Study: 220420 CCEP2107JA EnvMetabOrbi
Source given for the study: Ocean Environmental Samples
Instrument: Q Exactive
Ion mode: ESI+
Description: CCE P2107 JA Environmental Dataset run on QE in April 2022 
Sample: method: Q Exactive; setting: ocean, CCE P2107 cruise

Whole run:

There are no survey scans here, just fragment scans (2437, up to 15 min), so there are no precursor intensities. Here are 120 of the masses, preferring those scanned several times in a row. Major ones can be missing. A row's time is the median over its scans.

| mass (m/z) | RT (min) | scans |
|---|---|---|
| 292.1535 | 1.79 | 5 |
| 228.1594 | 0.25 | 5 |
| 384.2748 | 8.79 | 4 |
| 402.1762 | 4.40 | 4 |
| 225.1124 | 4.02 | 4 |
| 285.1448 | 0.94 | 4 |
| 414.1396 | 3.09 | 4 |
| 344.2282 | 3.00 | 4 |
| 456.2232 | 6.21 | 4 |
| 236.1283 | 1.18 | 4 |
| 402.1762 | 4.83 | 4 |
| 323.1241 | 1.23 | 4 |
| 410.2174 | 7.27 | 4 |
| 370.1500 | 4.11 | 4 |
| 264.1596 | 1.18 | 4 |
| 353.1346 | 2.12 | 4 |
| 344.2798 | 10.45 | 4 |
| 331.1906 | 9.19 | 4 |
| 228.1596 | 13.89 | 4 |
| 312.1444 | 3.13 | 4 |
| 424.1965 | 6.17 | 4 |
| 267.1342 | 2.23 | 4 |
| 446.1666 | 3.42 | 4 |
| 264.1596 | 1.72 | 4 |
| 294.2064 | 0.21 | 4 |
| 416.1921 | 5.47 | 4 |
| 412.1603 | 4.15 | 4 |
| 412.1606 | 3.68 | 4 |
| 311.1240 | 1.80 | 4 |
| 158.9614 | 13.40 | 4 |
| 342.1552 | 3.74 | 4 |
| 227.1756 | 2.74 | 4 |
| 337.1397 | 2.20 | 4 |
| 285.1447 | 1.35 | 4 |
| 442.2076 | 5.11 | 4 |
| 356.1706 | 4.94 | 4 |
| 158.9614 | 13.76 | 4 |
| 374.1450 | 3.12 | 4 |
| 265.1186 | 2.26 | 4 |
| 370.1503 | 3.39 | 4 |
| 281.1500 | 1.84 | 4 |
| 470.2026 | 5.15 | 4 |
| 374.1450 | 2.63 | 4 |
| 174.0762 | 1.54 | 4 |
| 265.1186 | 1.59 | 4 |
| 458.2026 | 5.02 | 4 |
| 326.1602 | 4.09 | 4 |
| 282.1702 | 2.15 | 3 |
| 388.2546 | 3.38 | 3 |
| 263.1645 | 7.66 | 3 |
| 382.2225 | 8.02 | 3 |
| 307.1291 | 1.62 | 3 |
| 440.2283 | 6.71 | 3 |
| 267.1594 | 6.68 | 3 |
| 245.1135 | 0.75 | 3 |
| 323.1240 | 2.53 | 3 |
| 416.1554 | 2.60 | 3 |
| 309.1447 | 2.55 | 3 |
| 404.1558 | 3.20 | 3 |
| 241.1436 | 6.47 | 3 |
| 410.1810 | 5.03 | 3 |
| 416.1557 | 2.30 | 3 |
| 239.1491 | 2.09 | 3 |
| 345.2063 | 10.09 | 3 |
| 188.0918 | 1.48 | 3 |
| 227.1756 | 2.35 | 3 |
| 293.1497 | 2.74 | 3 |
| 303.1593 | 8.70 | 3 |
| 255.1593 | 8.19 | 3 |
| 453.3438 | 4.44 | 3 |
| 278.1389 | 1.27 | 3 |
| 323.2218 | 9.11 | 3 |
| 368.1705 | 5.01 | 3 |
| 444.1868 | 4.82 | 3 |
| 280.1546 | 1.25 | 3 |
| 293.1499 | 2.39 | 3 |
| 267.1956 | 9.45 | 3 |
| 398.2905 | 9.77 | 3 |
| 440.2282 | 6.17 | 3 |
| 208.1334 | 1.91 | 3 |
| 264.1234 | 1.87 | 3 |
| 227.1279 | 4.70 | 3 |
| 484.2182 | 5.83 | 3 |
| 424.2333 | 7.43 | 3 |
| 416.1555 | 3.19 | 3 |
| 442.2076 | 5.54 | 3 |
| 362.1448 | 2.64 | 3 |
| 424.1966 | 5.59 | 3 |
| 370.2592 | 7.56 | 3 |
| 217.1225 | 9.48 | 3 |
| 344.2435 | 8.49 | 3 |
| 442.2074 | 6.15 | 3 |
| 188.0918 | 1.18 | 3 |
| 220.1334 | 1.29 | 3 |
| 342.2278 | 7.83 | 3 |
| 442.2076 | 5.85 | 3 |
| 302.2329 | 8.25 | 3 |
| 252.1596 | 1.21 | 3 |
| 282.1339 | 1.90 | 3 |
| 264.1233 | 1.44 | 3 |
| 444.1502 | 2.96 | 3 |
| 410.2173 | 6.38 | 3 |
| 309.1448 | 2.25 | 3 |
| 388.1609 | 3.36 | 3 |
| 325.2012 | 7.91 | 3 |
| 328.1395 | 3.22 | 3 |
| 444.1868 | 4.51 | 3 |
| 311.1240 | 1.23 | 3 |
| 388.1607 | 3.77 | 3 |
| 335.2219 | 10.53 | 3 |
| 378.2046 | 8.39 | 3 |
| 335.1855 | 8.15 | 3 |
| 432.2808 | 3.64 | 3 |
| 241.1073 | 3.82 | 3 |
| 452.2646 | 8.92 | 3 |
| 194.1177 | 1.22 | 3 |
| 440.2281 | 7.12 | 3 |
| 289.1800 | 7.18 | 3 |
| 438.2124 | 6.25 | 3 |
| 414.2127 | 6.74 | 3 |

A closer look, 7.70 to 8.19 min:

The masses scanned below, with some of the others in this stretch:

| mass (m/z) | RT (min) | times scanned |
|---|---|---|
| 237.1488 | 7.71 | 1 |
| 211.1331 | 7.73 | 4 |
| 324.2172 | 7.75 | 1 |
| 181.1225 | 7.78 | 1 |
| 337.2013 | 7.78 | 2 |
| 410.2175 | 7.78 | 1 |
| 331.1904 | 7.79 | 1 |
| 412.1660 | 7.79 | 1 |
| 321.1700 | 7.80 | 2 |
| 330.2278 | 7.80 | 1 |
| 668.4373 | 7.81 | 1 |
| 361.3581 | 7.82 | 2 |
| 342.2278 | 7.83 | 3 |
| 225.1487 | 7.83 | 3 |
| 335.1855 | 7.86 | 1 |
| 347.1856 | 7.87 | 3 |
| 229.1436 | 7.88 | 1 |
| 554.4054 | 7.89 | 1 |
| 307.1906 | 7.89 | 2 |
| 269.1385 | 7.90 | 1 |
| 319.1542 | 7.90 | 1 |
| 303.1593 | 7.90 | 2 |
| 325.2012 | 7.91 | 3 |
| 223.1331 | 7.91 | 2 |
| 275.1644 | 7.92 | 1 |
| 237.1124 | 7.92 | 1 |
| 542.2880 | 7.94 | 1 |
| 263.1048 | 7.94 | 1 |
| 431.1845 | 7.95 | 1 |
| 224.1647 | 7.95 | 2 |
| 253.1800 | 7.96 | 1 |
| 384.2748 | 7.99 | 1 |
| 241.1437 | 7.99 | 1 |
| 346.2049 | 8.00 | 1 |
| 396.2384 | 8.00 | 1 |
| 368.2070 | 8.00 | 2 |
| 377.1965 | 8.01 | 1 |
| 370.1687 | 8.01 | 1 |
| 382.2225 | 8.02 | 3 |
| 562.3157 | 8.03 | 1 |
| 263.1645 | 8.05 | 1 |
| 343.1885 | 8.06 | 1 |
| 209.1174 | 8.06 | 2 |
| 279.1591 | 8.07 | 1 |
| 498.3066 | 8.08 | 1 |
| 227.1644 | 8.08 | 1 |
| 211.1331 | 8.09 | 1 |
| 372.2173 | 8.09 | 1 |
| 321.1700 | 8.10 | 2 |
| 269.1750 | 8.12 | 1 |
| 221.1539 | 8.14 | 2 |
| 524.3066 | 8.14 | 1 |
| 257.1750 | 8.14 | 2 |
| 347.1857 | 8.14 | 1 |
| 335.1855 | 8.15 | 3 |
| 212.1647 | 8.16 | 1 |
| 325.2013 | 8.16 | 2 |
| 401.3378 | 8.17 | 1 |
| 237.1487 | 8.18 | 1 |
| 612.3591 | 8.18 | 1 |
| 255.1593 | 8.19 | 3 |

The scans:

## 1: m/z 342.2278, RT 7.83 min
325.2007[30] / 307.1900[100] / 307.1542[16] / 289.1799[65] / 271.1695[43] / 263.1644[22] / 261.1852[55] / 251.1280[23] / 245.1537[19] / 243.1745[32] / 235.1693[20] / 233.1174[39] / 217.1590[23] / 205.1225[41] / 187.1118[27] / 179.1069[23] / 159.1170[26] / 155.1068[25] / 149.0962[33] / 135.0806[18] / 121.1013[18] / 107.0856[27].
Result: Composition C18H32NO5+; not identified further. Estimated probability 1.00.
Annotated peaks:
  107.0856: C8H11+
  135.0806: C9H11O+
  149.0962: C10H13O+
  155.1068: C9H15O2+
  159.1170: C12H15+
  179.1069: C11H15O2+
  187.1118: C13H15O+
  217.1590: C15H21O+
  235.1693: C15H23O2+
  243.1745: C17H23O+
  245.1537: C16H21O2+
  261.1852: C17H25O2+
  263.1644: C16H23O3+
  271.1695: C18H23O2+
  289.1799: C18H25O3+ (2 H2O + NH3 lost)
  307.1900: C18H27O4+ (H2O + NH3 lost)
  325.2007: C18H29O5+ (NH3 lost)

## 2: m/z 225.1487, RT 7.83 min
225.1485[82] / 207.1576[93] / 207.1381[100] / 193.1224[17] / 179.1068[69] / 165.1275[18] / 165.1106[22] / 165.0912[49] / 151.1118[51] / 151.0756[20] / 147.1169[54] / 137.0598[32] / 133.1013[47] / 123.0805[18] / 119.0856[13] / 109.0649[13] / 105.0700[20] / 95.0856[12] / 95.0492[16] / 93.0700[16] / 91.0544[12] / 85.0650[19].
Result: Likely formula C13H20O3 ([M+H]+, ion C13H21O3+). Estimated probability 0.94.
Annotated peaks:
  85.0650: C5H9O+
  91.0544: C7H7+
  93.0700: C7H9+
  95.0492: C6H7O+
  95.0856: C7H11+
  105.0700: C8H9+
  109.0649: C7H9O+
  119.0856: C9H11+
  123.0805: C8H11O+
  137.0598: C8H9O2+ (C5H12O lost)
  147.1169: C11H15+ (C2H6O3 lost)
  151.0756: C9H11O2+ (C4H10O lost)
  151.1118: C10H15O+ (C3H6O2 lost)
  165.0912: C10H13O2+ (C3H8O lost)
  165.1275: C11H17O+ (C2H4O2 lost)
  179.1068: C11H15O2+ (C2H6O lost)
  193.1224: C12H17O2+ (CH4O lost)
  207.1381: C13H19O2+ (H2O lost)
  225.1485: C13H21O3+ (precursor)

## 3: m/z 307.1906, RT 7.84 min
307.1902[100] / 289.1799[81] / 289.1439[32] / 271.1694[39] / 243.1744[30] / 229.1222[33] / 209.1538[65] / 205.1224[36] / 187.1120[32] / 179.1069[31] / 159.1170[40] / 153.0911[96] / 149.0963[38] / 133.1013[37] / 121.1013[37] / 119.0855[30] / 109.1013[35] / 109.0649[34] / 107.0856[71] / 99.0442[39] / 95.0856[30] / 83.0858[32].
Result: Ion formula probably C18H27O4+. Estimated probability 0.64.
Annotated peaks:
  83.0858: C6H11+
  95.0856: C7H11+
  99.0442: C5H7O2+
  107.0856: C8H11+
  109.0649: C7H9O+
  109.1013: C8H13+
  119.0855: C9H11+
  149.0963: C10H13O+
  153.0911: C9H13O2+
  159.1170: C12H15+
  179.1069: C11H15O2+
  187.1120: C13H15O+
  205.1224: C13H17O2+
  209.1538: C13H21O2+ (C5H6O2 lost)
  229.1222: C15H17O2+
  243.1744: C17H23O+ (CH2O2 + H2O lost)
  271.1694: C18H23O2+ (2 H2O lost)
  289.1799: C18H25O3+ (H2O lost)
  307.1902: C18H27O4+ (precursor)

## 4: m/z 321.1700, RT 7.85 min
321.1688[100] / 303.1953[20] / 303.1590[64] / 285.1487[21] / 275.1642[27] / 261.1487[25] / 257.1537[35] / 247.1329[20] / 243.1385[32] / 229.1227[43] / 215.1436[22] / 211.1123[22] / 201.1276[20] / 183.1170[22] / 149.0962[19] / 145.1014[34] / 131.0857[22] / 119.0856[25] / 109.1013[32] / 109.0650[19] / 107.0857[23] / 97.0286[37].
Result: Composition C18H25O5+; not identified further. Estimated probability 0.99.
Candidates for C18H26O6 [M+H-H2O]+, with the chance of each:
  COC1OC(=O)CC2C3(C)CCCC(C)(C(C)=O)C3C(O)C3OC132: 27%
  other: 73%
Annotated peaks:
  97.0286: C5H5O2+
  107.0857: C8H11+
  109.0650: C7H9O+
  109.1013: C8H13+
  119.0856: C9H11+
  131.0857: C10H11+
  149.0962: C10H13O+
  183.1170: C14H15+
  201.1276: C14H17O+
  211.1123: C15H15O+
  215.1436: C15H19O+
  229.1227: C15H17O2+ (C3H8O3 lost)
  243.1385: C16H19O2+ (C2H6O3 lost)
  247.1329: C15H19O3+ (C3H6O2 lost)
  257.1537: C17H21O2+ (CH2O2 + H2O lost)
  261.1487: C16H21O3+ (C2H4O2 lost)
  275.1642: C17H23O3+ (CH2O2 lost)
  285.1487: C18H21O3+ (2 H2O lost)
  303.1590: C18H23O4+ (H2O lost)
  321.1688: C18H25O5+ (precursor)

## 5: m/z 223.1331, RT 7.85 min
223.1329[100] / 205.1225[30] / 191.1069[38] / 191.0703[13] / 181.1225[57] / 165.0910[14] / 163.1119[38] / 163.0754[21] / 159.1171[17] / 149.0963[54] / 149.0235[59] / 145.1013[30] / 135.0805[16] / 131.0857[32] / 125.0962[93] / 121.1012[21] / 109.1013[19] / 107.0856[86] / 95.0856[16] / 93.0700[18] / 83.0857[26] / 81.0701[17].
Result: Composition C13H19O3+; not identified further. Estimated probability 1.00.
Annotated peaks:
  81.0701: C6H9+
  83.0857: C6H11+
  93.0700: C7H9+
  95.0856: C7H11+
  107.0856: C8H11+
  109.1013: C8H13+
  125.0962: C8H13O+ (C5H6O2 lost)
  131.0857: C10H11+ (C3H8O3 lost)
  135.0805: C9H11O+ (C4H8O2 lost)
  149.0963: C10H13O+ (C3H6O2 lost)
  159.1171: C12H15+ (CH2O2 + H2O lost)
  163.0754: C10H11O2+ (C3H8O lost)
  163.1119: C11H15O+ (C2H4O2 lost)
  165.0910: C10H13O2+ (C3H6O lost)
  181.1225: C11H17O2+ (C2H2O lost)
  191.1069: C12H15O2+ (CH4O lost)
  205.1225: C13H17O2+ (H2O lost)
  223.1329: C13H19O3+ (precursor)

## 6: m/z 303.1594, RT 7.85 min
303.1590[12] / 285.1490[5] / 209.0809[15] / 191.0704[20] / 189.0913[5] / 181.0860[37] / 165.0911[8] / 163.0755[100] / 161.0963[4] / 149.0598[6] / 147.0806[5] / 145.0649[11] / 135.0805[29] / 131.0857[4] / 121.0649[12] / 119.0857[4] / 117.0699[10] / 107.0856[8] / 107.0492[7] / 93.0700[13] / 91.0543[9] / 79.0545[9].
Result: Composition C18H23O4+; not identified further. Estimated probability 1.00.
Annotated peaks:
  79.0545: C6H7+
  91.0543: C7H7+
  93.0700: C7H9+
  107.0492: C7H7O+
  107.0856: C8H11+
  117.0699: C9H9+
  119.0857: C9H11+
  121.0649: C8H9O+
  131.0857: C10H11+
  135.0805: C9H11O+
  145.0649: C10H9O+
  147.0806: C10H11O+
  149.0598: C9H9O2+
  161.0963: C11H13O+
  163.0755: C10H11O2+
  165.0911: C10H13O2+
  181.0860: C10H13O3+
  189.0913: C12H13O2+
  191.0704: C11H11O3+
  209.0809: C11H13O4+ (C7H10 lost)
  285.1490: C18H21O3+ (H2O lost)
  303.1590: C18H23O4+ (precursor)

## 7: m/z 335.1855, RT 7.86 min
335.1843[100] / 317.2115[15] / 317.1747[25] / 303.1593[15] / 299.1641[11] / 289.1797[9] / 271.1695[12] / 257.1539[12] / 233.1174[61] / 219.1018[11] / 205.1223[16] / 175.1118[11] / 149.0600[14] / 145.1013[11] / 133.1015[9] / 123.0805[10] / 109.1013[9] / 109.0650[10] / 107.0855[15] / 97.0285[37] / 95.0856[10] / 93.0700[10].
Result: Composition C19H27O5+; not identified further. Estimated probability 1.00.
Annotated peaks:
  93.0700: C7H9+
  95.0856: C7H11+
  97.0285: C5H5O2+
  107.0855: C8H11+
  109.0650: C7H9O+
  109.1013: C8H13+
  123.0805: C8H11O+
  149.0600: C9H9O2+
  175.1118: C12H15O+
  205.1223: C13H17O2+
  219.1018: C13H15O3+
  233.1174: C14H17O3+
  257.1539: C17H21O2+ (C2H6O3 lost)
  271.1695: C18H23O2+ (CH2O2 + H2O lost)
  289.1797: C18H25O3+ (CH2O2 lost)
  299.1641: C19H23O3+ (2 H2O lost)
  303.1593: C18H23O4+ (CH4O lost)
  317.1747: C19H25O4+ (H2O lost)
  335.1843: C19H27O5+ (precursor)

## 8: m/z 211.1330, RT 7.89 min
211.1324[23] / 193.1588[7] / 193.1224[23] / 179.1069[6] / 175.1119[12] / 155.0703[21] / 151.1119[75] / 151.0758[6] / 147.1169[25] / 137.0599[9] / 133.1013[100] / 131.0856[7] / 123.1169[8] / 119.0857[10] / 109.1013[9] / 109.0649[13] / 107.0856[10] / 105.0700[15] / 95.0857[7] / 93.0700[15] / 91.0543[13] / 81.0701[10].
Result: Jasmonic acid, C12H18O3, [M+H]+, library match (level 2). SMILES CCC=CCC1C(=O)CCC1CC(=O)O.
Annotated peaks:
  81.0701: C6H9+
  91.0543: C7H7+
  93.0700: C7H9+
  95.0857: C7H11+
  105.0700: C8H9+
  107.0856: C8H11+
  109.0649: C7H9O+
  109.1013: C8H13+
  119.0857: C9H11+ (C3H8O3 lost)
  123.1169: C9H15+ (C3H4O3 lost)
  131.0856: C10H11+
  137.0599: C8H9O2+ (C4H10O lost)
  147.1169: C11H15+ (CH2O2 + H2O lost)
  151.0758: C9H11O2+ (C3H8O lost)
  151.1119: C10H15O+ (*C1CCC(=O)C1CC=CCC)
  155.0703: C8H11O3+ (*CC1C(=O)CCC1CC(=O)O)
  175.1119: C12H15O+ (2 H2O lost)
  193.1224: C12H17O2+ (H2O lost)
  211.1324: C12H19O3+ (precursor)

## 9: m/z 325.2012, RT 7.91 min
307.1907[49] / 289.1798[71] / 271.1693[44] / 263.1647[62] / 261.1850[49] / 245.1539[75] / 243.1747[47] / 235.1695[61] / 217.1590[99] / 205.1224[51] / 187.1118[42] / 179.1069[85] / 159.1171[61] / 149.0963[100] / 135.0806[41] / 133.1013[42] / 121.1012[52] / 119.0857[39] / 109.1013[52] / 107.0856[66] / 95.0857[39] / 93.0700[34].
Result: Composition C18H29O5+; not identified further. Estimated probability 1.00.
Annotated peaks:
  93.0700: C7H9+
  95.0857: C7H11+
  107.0856: C8H11+
  109.1013: C8H13+
  119.0857: C9H11+
  135.0806: C9H11O+
  149.0963: C10H13O+
  159.1171: C12H15+
  179.1069: C11H15O2+
  205.1224: C13H17O2+
  217.1590: C15H21O+
  235.1695: C15H23O2+ (C3H6O3 lost)
  243.1747: C17H23O+
  245.1539: C16H21O2+
  261.1850: C17H25O2+ (CH2O2 + H2O lost)
  263.1647: C16H23O3+ (C2H6O2 lost)
  271.1693: C18H23O2+ (3 H2O lost)
  289.1798: C18H25O3+ (2 H2O lost)
  307.1907: C18H27O4+ (H2O lost)

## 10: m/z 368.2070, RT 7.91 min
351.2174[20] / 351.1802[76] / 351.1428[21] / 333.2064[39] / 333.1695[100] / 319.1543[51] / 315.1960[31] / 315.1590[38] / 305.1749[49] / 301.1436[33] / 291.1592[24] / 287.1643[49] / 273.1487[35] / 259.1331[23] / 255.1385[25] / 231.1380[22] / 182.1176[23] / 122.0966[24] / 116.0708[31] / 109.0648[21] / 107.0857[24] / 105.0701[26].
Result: Composition C19H30NO6+; not identified further. Estimated probability 1.00.
Annotated peaks:
  105.0701: C8H9+
  107.0857: C8H11+
  109.0648: C7H9O+
  182.1176: C10H16NO2+
  231.1380: C15H19O2+
  255.1385: C17H19O2+
  259.1331: C16H19O3+
  273.1487: C17H21O3+
  287.1643: C18H23O3+
  291.1592: C17H23O4+ (C2H7NO2 lost)
  301.1436: C18H21O4+
  305.1749: C18H25O4+ (CH5NO2 lost)
  315.1590: C19H23O4+ (2 H2O + NH3 lost)
  319.1543: C18H23O5+
  333.1695: C19H25O5+ (H2O + NH3 lost)
  351.1802: C19H27O6+ (NH3 lost)

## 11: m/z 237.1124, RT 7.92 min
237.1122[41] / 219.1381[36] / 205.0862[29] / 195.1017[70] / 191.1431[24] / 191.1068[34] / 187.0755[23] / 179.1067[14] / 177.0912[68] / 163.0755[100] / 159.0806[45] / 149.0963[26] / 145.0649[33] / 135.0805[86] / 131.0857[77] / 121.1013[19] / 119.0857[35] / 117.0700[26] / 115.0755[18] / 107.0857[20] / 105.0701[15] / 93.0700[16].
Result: Composition C13H17O4+; not identified further. Estimated probability 1.00.
Annotated peaks:
  93.0700: C7H9+
  105.0701: C8H9+
  107.0857: C8H11+
  115.0755: C6H11O2+
  117.0700: C9H9+
  119.0857: C9H11+
  131.0857: C10H11+
  135.0805: C9H11O+
  145.0649: C10H9O+ (C3H8O3 lost)
  149.0963: C10H13O+ (C3H4O3 lost)
  159.0806: C11H11O+ (C2H6O3 lost)
  163.0755: C10H11O2+ (C3H6O2 lost)
  177.0912: C11H13O2+ (C2H4O2 lost)
  179.1067: C11H15O2+ (C2H2O2 lost)
  187.0755: C12H11O2+
  191.1068: C12H15O2+ (CH2O2 lost)
  195.1017: C11H15O3+ (C2H2O lost)
  205.0862: C12H13O3+ (CH4O lost)
  237.1122: C13H17O4+ (precursor)

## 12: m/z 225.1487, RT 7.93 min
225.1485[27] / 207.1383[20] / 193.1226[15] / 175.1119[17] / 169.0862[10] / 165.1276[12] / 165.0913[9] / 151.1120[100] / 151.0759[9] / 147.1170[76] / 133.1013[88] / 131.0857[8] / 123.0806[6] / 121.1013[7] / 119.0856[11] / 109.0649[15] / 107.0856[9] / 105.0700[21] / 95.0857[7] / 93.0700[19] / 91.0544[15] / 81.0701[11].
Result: Likely formula C13H20O3 ([M+H]+, ion C13H21O3+). Estimated probability 0.96.
Candidates for C13H20O3 [M+H]+, with the chance of each:
  Methyl jasmonate, CCC=CCC1C(=O)CCC1CC(=O)OC: 22%
  other: 78%
Annotated peaks:
  81.0701: C6H9+
  91.0544: C7H7+
  93.0700: C7H9+
  95.0857: C7H11+
  105.0700: C8H9+
  107.0856: C8H11+
  109.0649: C7H9O+
  119.0856: C9H11+
  123.0806: C8H11O+
  131.0857: C10H11+
  147.1170: C11H15+ (C2H6O3 lost)
  151.0759: C9H11O2+ (C4H10O lost)
  151.1120: C10H15O+ (C3H6O2 lost)
  165.0913: C10H13O2+ (C3H8O lost)
  165.1276: C11H17O+ (C2H4O2 lost)
  169.0862: C9H13O3+ (C4H8 lost)
  175.1119: C12H15O+
  193.1226: C12H17O2+ (CH4O lost)
  207.1383: C13H19O2+ (H2O lost)
  225.1485: C13H21O3+ (precursor)

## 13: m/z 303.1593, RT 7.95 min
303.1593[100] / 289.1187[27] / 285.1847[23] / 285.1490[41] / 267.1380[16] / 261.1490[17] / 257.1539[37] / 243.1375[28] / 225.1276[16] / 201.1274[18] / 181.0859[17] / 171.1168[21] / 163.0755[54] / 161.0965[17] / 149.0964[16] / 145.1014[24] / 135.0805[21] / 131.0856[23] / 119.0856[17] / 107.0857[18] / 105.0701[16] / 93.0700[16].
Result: Composition C18H23O4+; not identified further. Estimated probability 1.00.
Annotated peaks:
  93.0700: C7H9+
  105.0701: C8H9+
  107.0857: C8H11+
  119.0856: C9H11+
  131.0856: C10H11+
  135.0805: C9H11O+
  149.0964: C10H13O+
  161.0965: C11H13O+
  163.0755: C10H11O2+
  171.1168: C13H15+
  181.0859: C10H13O3+
  201.1274: C14H17O+
  225.1276: C16H17O+ (C2H6O3 lost)
  243.1375: C16H19O2+ (C2H4O2 lost)
  257.1539: C17H21O2+ (CH2O2 lost)
  261.1490: C16H21O3+ (C2H2O lost)
  267.1380: C18H19O2+ (2 H2O lost)
  285.1490: C18H21O3+ (H2O lost)
  303.1593: C18H23O4+ (precursor)

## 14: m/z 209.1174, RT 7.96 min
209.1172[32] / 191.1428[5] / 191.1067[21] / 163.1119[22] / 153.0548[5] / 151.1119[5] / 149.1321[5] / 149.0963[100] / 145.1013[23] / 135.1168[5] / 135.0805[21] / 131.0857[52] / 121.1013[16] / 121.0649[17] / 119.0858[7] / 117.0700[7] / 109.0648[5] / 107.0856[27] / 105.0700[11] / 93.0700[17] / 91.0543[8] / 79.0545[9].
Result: Composition C12H17O3+; not identified further. Estimated probability 1.00.
Annotated peaks:
  79.0545: C6H7+
  91.0543: C7H7+
  93.0700: C7H9+
  105.0700: C8H9+
  107.0856: C8H11+
  109.0648: C7H9O+
  117.0700: C9H9+ (C3H8O3 lost)
  119.0858: C9H11+ (C3H6O3 lost)
  121.0649: C8H9O+ (C4H8O2 lost)
  131.0857: C10H11+ (C2H6O3 lost)
  135.0805: C9H11O+ (C3H6O2 lost)
  135.1168: C10H15+ (C2H2O3 lost)
  149.0963: C10H13O+ (C2H4O2 lost)
  151.1119: C10H15O+ (C2H2O2 lost)
  153.0548: C8H9O3+ (C4H8 lost)
  163.1119: C11H15O+ (CH2O2 lost)
  191.1067: C12H15O2+ (H2O lost)
  209.1172: C12H17O3+ (precursor)

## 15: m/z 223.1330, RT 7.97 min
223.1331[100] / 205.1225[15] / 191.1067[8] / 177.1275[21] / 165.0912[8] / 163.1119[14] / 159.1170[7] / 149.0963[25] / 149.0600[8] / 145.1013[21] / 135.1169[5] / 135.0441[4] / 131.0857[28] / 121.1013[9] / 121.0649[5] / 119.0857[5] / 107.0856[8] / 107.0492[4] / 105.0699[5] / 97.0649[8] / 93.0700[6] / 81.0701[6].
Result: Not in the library, but it fragments like Methyl jasmonate (CCC=CCC1C(=O)CCC1CC(=O)OC) offset by -2.0157 = -H2. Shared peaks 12, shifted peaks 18. Likely C13H18O3, observed as [M+H]+. Likely change: two fewer hydrogens (one more ring or double bond). The formula is firmer than the structure.
Annotated peaks:
  81.0701: C6H9+
  93.0700: C7H9+
  97.0649: C6H9O+
  105.0699: C8H9+
  107.0492: C7H7O+
  107.0856: C8H11+
  119.0857: C9H11+
  121.0649: C8H9O+
  131.0857: C10H11+ (C3H8O3 lost)
  135.0441: C8H7O2+ (C5H12O lost)
  149.0600: C9H9O2+ (C4H10O lost)
  149.0963: C10H13O+ (C3H6O2 lost)
  159.1170: C12H15+ (CH2O2 + H2O lost)
  163.1119: C11H15O+ (C2H4O2 lost)
  165.0912: C10H13O2+ (C3H6O lost)
  191.1067: C12H15O2+ (CH4O lost)
  205.1225: C13H17O2+ (H2O lost)
  223.1331: C13H19O3+ (precursor)

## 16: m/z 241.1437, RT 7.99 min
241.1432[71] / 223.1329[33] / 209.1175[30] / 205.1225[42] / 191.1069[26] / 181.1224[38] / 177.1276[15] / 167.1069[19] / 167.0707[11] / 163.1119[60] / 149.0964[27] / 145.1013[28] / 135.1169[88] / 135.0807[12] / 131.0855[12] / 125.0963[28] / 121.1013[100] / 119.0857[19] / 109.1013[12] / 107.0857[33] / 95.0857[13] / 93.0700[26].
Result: Likely formula C13H20O4 ([M+H]+, ion C13H21O4+). Estimated probability 0.96.
Annotated peaks:
  93.0700: C7H9+
  95.0857: C7H11+
  107.0857: C8H11+
  109.1013: C8H13+
  119.0857: C9H11+
  125.0963: C8H13O+
  131.0855: C10H11+
  135.0807: C9H11O+
  135.1169: C10H15+
  149.0964: C10H13O+ (C3H8O3 lost)
  163.1119: C11H15O+ (C2H6O3 lost)
  167.0707: C9H11O3+ (C4H10O lost)
  167.1069: C10H15O2+ (C3H6O2 lost)
  177.1276: C12H17O+ (CH2O2 + H2O lost)
  181.1224: C11H17O2+ (C2H4O2 lost)
  191.1069: C12H15O2+
  205.1225: C13H17O2+ (2 H2O lost)
  209.1175: C12H17O3+ (CH4O lost)
  223.1329: C13H19O3+ (H2O lost)
  241.1432: C13H21O4+ (precursor)

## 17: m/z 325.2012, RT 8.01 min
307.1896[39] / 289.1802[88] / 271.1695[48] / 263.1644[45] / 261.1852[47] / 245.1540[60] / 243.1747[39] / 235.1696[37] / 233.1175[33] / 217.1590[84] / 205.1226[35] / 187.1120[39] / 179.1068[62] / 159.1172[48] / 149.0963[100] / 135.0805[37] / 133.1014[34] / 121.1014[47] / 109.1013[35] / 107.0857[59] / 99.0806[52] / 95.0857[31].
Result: Composition C18H29O5+; not identified further. Estimated probability 1.00.
Annotated peaks:
  95.0857: C7H11+
  99.0806: C6H11O+
  107.0857: C8H11+
  109.1013: C8H13+
  135.0805: C9H11O+
  149.0963: C10H13O+
  159.1172: C12H15+
  179.1068: C11H15O2+
  205.1226: C13H17O2+
  217.1590: C15H21O+
  235.1696: C15H23O2+ (C3H6O3 lost)
  243.1747: C17H23O+
  245.1540: C16H21O2+
  261.1852: C17H25O2+ (CH2O2 + H2O lost)
  263.1644: C16H23O3+ (C2H6O2 lost)
  271.1695: C18H23O2+ (3 H2O lost)
  289.1802: C18H25O3+ (2 H2O lost)

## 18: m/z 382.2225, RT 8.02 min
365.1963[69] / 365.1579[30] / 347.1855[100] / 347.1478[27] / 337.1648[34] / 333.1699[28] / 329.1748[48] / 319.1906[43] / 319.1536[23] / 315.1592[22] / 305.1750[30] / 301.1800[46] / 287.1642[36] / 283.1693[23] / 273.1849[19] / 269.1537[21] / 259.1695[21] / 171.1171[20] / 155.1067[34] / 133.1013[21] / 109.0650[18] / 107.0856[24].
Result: Likely formula C20H28O6 ([M+NH4]+, ion C20H32NO6+). Estimated probability 0.97.
Annotated peaks:
  107.0856: C8H11+
  109.0650: C7H9O+
  155.1067: C9H15O2+
  171.1171: C13H15+
  259.1695: C17H23O2+
  269.1537: C18H21O2+
  273.1849: C18H25O2+
  283.1693: C19H23O2+
  287.1642: C18H23O3+
  301.1800: C19H25O3+
  305.1750: C18H25O4+ (C2H7NO2 lost)
  315.1592: C19H23O4+
  319.1536: C18H23O5+
  319.1906: C19H27O4+ (CH5NO2 lost)
  329.1748: C20H25O4+ (2 H2O + NH3 lost)
  333.1699: C19H25O5+
  337.1648: C18H25O6+ (C2H7N lost)
  347.1855: C20H27O5+ (H2O + NH3 lost)
  365.1963: C20H29O6+ (NH3 lost)

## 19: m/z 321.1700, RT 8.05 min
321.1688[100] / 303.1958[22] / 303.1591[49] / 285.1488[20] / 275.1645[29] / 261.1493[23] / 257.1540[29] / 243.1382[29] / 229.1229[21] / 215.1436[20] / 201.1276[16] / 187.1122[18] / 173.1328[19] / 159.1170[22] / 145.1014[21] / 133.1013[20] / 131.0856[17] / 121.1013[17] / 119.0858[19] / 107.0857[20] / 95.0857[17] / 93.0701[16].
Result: Composition C18H25O5+; not identified further. Estimated probability 1.00.
Annotated peaks:
  93.0701: C7H9+
  95.0857: C7H11+
  107.0857: C8H11+
  119.0858: C9H11+
  131.0856: C10H11+
  159.1170: C12H15+
  173.1328: C13H17+
  187.1122: C13H15O+
  201.1276: C14H17O+
  215.1436: C15H19O+
  229.1229: C15H17O2+ (C3H8O3 lost)
  243.1382: C16H19O2+ (C2H6O3 lost)
  257.1540: C17H21O2+ (CH2O2 + H2O lost)
  261.1493: C16H21O3+ (C2H4O2 lost)
  275.1645: C17H23O3+ (CH2O2 lost)
  285.1488: C18H21O3+ (2 H2O lost)
  303.1591: C18H23O4+ (H2O lost)
  321.1688: C18H25O5+ (precursor)

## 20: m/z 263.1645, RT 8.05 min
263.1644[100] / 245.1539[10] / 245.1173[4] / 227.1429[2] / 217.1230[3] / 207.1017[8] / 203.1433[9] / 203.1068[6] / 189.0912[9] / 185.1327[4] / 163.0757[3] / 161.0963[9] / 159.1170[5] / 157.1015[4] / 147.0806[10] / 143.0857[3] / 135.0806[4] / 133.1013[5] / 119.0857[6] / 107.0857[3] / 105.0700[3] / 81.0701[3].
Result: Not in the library, but it fragments like Damsin (C=C1C(=O)OC2C1CCC(C)C1CCC(=O)C12C) offset by +14.0157 = +CH2. 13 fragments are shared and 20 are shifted. That gives C16H22O3 ([M+H]+). The link is tentative.
Annotated peaks:
  81.0701: C6H9+
  105.0700: C8H9+
  107.0857: C8H11+
  119.0857: C9H11+
  135.0806: C9H11O+
  143.0857: C11H11+
  147.0806: C10H11O+
  157.1015: C12H13+
  159.1170: C12H15+
  161.0963: C11H13O+
  185.1327: C14H17+ (C2H6O3 lost)
  189.0912: C12H13O2+ (C4H10O lost)
  203.1068: C13H15O2+ (C3H8O lost)
  203.1433: C14H19O+ (C2H4O2 lost)
  227.1429: C16H19O+ (2 H2O lost)
  245.1539: C16H21O2+ (H2O lost)
  263.1644: C16H23O3+ (precursor)

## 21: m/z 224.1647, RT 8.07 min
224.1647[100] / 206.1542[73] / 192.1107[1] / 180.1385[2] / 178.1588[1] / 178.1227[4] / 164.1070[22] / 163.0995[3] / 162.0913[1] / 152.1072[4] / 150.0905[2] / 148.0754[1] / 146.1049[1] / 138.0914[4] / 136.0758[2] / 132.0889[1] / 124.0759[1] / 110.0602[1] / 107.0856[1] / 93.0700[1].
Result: Likely formula C13H21NO2 ([M+H]+, ion C13H22NO2+). Estimated probability 0.85.
Annotated peaks:
  138.0914: C8H12NO+ (C5H10O lost)
  152.1072: C9H14NO+ (C4H8O lost)
  164.1070: C10H14NO+ (C3H8O lost)
  178.1227: C11H16NO+ (C2H6O lost)
  206.1542: C13H20NO+ (H2O lost)
  224.1647: C13H22NO2+ (precursor)

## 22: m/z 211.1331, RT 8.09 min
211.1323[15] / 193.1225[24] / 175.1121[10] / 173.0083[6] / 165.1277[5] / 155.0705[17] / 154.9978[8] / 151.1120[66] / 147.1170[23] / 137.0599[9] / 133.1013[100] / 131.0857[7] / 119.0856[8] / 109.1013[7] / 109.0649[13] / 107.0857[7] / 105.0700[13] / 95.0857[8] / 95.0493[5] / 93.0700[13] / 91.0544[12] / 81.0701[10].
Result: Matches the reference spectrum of Jasmonic acid. Formula C12H18O3, ion [M+H]+, structure CCC=CCC1C(=O)CCC1CC(=O)O.
Annotated peaks:
  81.0701: C6H9+
  91.0544: C7H7+
  93.0700: C7H9+
  95.0493: C6H7O+
  95.0857: C7H11+
  105.0700: C8H9+
  107.0857: C8H11+
  109.0649: C7H9O+
  109.1013: C8H13+
  119.0856: C9H11+ (C3H8O3 lost)
  131.0857: C10H11+
  137.0599: C8H9O2+ (C4H10O lost)
  147.1170: C11H15+ (CH2O2 + H2O lost)
  151.1120: C10H15O+ (*C1CCC(=O)C1CC=CCC)
  155.0705: C8H11O3+ (*CC1C(=O)CCC1CC(=O)O)
  165.1277: C11H17O+ (CH2O2 lost)
  175.1121: C12H15O+ (2 H2O lost)
  193.1225: C12H17O2+ (H2O lost)
  211.1323: C12H19O3+ (precursor)

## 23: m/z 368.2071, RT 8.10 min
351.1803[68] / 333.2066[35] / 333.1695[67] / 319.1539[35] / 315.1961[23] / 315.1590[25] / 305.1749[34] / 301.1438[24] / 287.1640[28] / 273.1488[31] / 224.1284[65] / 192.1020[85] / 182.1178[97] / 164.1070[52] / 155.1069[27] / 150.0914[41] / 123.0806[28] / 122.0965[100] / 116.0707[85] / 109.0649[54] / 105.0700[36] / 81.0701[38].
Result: Composition C19H30NO6+; not identified further. Estimated probability 0.99.
Annotated peaks:
  81.0701: C6H9+
  105.0700: C8H9+
  109.0649: C7H9O+
  123.0806: C8H11O+
  150.0914: C9H12NO+
  155.1069: C9H15O2+
  164.1070: C10H14NO+
  182.1178: C10H16NO2+
  192.1020: C11H14NO2+
  224.1284: C12H18NO3+
  273.1488: C17H21O3+
  287.1640: C18H23O3+
  301.1438: C18H21O4+
  305.1749: C18H25O4+ (CH5NO2 lost)
  315.1590: C19H23O4+ (2 H2O + NH3 lost)
  319.1539: C18H23O5+
  333.1695: C19H25O5+ (H2O + NH3 lost)
  351.1803: C19H27O6+ (NH3 lost)

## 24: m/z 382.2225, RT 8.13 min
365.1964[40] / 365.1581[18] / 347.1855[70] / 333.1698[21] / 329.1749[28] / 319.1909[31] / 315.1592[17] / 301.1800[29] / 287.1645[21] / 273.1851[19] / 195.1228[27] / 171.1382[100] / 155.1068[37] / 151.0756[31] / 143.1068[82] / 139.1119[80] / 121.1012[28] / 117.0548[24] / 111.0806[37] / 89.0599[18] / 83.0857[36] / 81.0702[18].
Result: Likely formula C20H28O6 ([M+NH4]+, ion C20H32NO6+). Estimated probability 0.98.
Annotated peaks:
  81.0702: C6H9+
  83.0857: C6H11+
  89.0599: C4H9O2+
  111.0806: C7H11O+
  117.0548: C5H9O3+
  139.1119: C9H15O+
  143.1068: C8H15O2+
  151.0756: C9H11O2+
  155.1068: C9H15O2+
  171.1382: C10H19O2+
  195.1228: C8H19O5+
  273.1851: C18H25O2+
  287.1645: C18H23O3+
  301.1800: C19H25O3+
  315.1592: C19H23O4+
  319.1909: C19H27O4+ (CH5NO2 lost)
  329.1749: C20H25O4+ (2 H2O + NH3 lost)
  333.1698: C19H25O5+
  347.1855: C20H27O5+ (H2O + NH3 lost)
  365.1964: C20H29O6+ (NH3 lost)

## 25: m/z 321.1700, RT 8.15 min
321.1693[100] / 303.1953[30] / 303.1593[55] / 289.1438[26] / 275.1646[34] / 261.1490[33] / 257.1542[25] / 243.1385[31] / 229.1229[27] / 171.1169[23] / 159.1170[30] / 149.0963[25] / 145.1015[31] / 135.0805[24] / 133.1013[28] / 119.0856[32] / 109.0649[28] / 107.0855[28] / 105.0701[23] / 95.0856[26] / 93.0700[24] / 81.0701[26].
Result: Likely formula C18H24O5 ([M+H]+, ion C18H25O5+). Estimated probability 0.89.
Annotated peaks:
  81.0701: C6H9+
  93.0700: C7H9+
  95.0856: C7H11+
  105.0701: C8H9+
  107.0855: C8H11+
  109.0649: C7H9O+
  119.0856: C9H11+
  135.0805: C9H11O+
  149.0963: C10H13O+
  159.1170: C12H15+
  171.1169: C13H15+
  229.1229: C15H17O2+ (C3H8O3 lost)
  243.1385: C16H19O2+ (C2H6O3 lost)
  257.1542: C17H21O2+ (CH2O2 + H2O lost)
  261.1490: C16H21O3+ (C2H4O2 lost)
  275.1646: C17H23O3+ (CH2O2 lost)
  289.1438: C17H21O4+ (CH4O lost)
  303.1593: C18H23O4+ (H2O lost)
  321.1693: C18H25O5+ (precursor)

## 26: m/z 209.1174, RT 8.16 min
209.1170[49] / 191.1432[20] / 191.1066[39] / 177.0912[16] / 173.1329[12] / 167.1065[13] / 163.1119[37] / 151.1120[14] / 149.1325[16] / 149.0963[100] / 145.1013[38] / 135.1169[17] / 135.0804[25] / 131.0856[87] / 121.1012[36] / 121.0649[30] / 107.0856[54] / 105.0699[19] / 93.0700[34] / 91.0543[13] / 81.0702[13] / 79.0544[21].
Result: Composition C12H17O3+; not identified further. Possibly formed in the source. Estimated probability 1.00.
Annotated peaks:
  79.0544: C6H7+
  81.0702: C6H9+
  91.0543: C7H7+
  93.0700: C7H9+
  105.0699: C8H9+
  107.0856: C8H11+
  121.0649: C8H9O+ (C4H8O2 lost)
  131.0856: C10H11+ (C2H6O3 lost)
  135.0804: C9H11O+ (C3H6O2 lost)
  135.1169: C10H15+ (C2H2O3 lost)
  149.0963: C10H13O+ (C2H4O2 lost)
  151.1120: C10H15O+ (C2H2O2 lost)
  163.1119: C11H15O+ (CH2O2 lost)
  167.1065: C10H15O2+ (C2H2O lost)
  177.0912: C11H13O2+ (CH4O lost)
  191.1066: C12H15O2+ (H2O lost)
  209.1170: C12H17O3+ (precursor)

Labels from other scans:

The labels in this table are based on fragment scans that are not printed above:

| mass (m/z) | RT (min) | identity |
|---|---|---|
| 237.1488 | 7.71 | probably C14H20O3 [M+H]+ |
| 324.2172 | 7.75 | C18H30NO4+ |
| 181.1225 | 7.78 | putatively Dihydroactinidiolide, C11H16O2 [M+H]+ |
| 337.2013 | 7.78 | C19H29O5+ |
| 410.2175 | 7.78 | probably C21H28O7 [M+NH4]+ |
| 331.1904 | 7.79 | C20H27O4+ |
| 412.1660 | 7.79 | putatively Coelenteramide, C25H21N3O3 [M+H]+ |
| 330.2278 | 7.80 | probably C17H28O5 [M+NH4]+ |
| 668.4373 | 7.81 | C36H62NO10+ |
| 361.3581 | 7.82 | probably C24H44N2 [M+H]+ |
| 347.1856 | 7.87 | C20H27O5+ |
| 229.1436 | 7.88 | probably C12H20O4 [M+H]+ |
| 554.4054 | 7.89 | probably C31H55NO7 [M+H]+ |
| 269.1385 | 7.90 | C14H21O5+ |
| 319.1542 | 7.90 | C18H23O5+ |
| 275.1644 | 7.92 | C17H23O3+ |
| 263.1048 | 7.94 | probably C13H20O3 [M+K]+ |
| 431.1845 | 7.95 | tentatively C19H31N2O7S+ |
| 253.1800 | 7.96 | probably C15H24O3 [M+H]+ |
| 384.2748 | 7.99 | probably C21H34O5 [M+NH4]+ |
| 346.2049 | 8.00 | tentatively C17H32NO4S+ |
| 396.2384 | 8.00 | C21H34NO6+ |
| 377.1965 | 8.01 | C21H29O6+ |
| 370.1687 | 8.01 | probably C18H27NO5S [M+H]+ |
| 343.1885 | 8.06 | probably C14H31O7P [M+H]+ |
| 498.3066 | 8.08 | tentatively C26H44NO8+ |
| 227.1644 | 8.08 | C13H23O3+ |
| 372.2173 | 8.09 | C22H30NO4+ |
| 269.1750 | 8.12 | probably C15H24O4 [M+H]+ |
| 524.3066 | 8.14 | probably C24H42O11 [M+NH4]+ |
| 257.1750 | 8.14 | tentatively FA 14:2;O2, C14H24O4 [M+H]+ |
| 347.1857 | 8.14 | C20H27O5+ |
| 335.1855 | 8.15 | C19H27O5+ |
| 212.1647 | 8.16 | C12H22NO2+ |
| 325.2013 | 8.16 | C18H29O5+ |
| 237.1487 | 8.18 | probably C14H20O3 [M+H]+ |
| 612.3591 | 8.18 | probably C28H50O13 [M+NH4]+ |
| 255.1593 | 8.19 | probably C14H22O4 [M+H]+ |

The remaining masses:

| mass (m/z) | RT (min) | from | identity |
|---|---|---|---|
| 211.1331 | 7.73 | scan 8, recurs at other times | putatively Jasmonic acid, C12H18O3 [M+H]+ (perhaps background, or a peak's tail) |
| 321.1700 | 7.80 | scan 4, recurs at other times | C18H25O5+ (perhaps background, or a peak's tail) |
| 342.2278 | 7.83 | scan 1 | C18H32NO5+ |
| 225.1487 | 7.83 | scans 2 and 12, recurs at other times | probably C13H20O3 [M+H]+ (perhaps background, or a peak's tail) |
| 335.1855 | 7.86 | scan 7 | C19H27O5+ |
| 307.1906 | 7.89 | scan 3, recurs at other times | tentatively C18H27O4+ (perhaps background, or a peak's tail) |
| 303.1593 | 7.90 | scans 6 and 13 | C18H23O4+ |
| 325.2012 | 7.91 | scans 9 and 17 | C18H29O5+ |
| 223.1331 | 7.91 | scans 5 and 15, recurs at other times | probably C13H18O3 [M+H]+ (perhaps background, or a peak's tail) |
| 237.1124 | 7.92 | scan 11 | C13H17O4+ |
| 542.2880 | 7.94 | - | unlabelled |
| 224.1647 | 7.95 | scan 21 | probably C13H21NO2 [M+H]+ |
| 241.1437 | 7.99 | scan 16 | probably C13H20O4 [M+H]+ |
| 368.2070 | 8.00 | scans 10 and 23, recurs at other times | C19H30NO6+ (perhaps background, or a peak's tail) |
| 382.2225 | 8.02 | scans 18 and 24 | probably C20H28O6 [M+NH4]+ |
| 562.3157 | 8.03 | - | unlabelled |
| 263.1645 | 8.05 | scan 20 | probably C16H22O3 [M+H]+ |
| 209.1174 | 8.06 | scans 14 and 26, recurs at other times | C12H17O3+ (perhaps background, or a peak's tail) |
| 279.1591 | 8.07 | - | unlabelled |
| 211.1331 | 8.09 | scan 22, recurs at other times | putatively Jasmonic acid, C12H18O3 [M+H]+ (perhaps background, or a peak's tail) |
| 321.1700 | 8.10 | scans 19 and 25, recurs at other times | probably C18H24O5 [M+H]+ (perhaps background, or a peak's tail) |
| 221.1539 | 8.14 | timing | probably [M+H-2H2O]+ of the molecule that gives 257.1750 (tentatively FA 14:2;O2) |
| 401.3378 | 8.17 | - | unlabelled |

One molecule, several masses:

- At 8.14 min, 2 masses probably come from one molecule, tentatively FA 14:2;O2 (C14H24O4): 257.1750 [M+H]+ and 221.1539 [M+H-2H2O]+.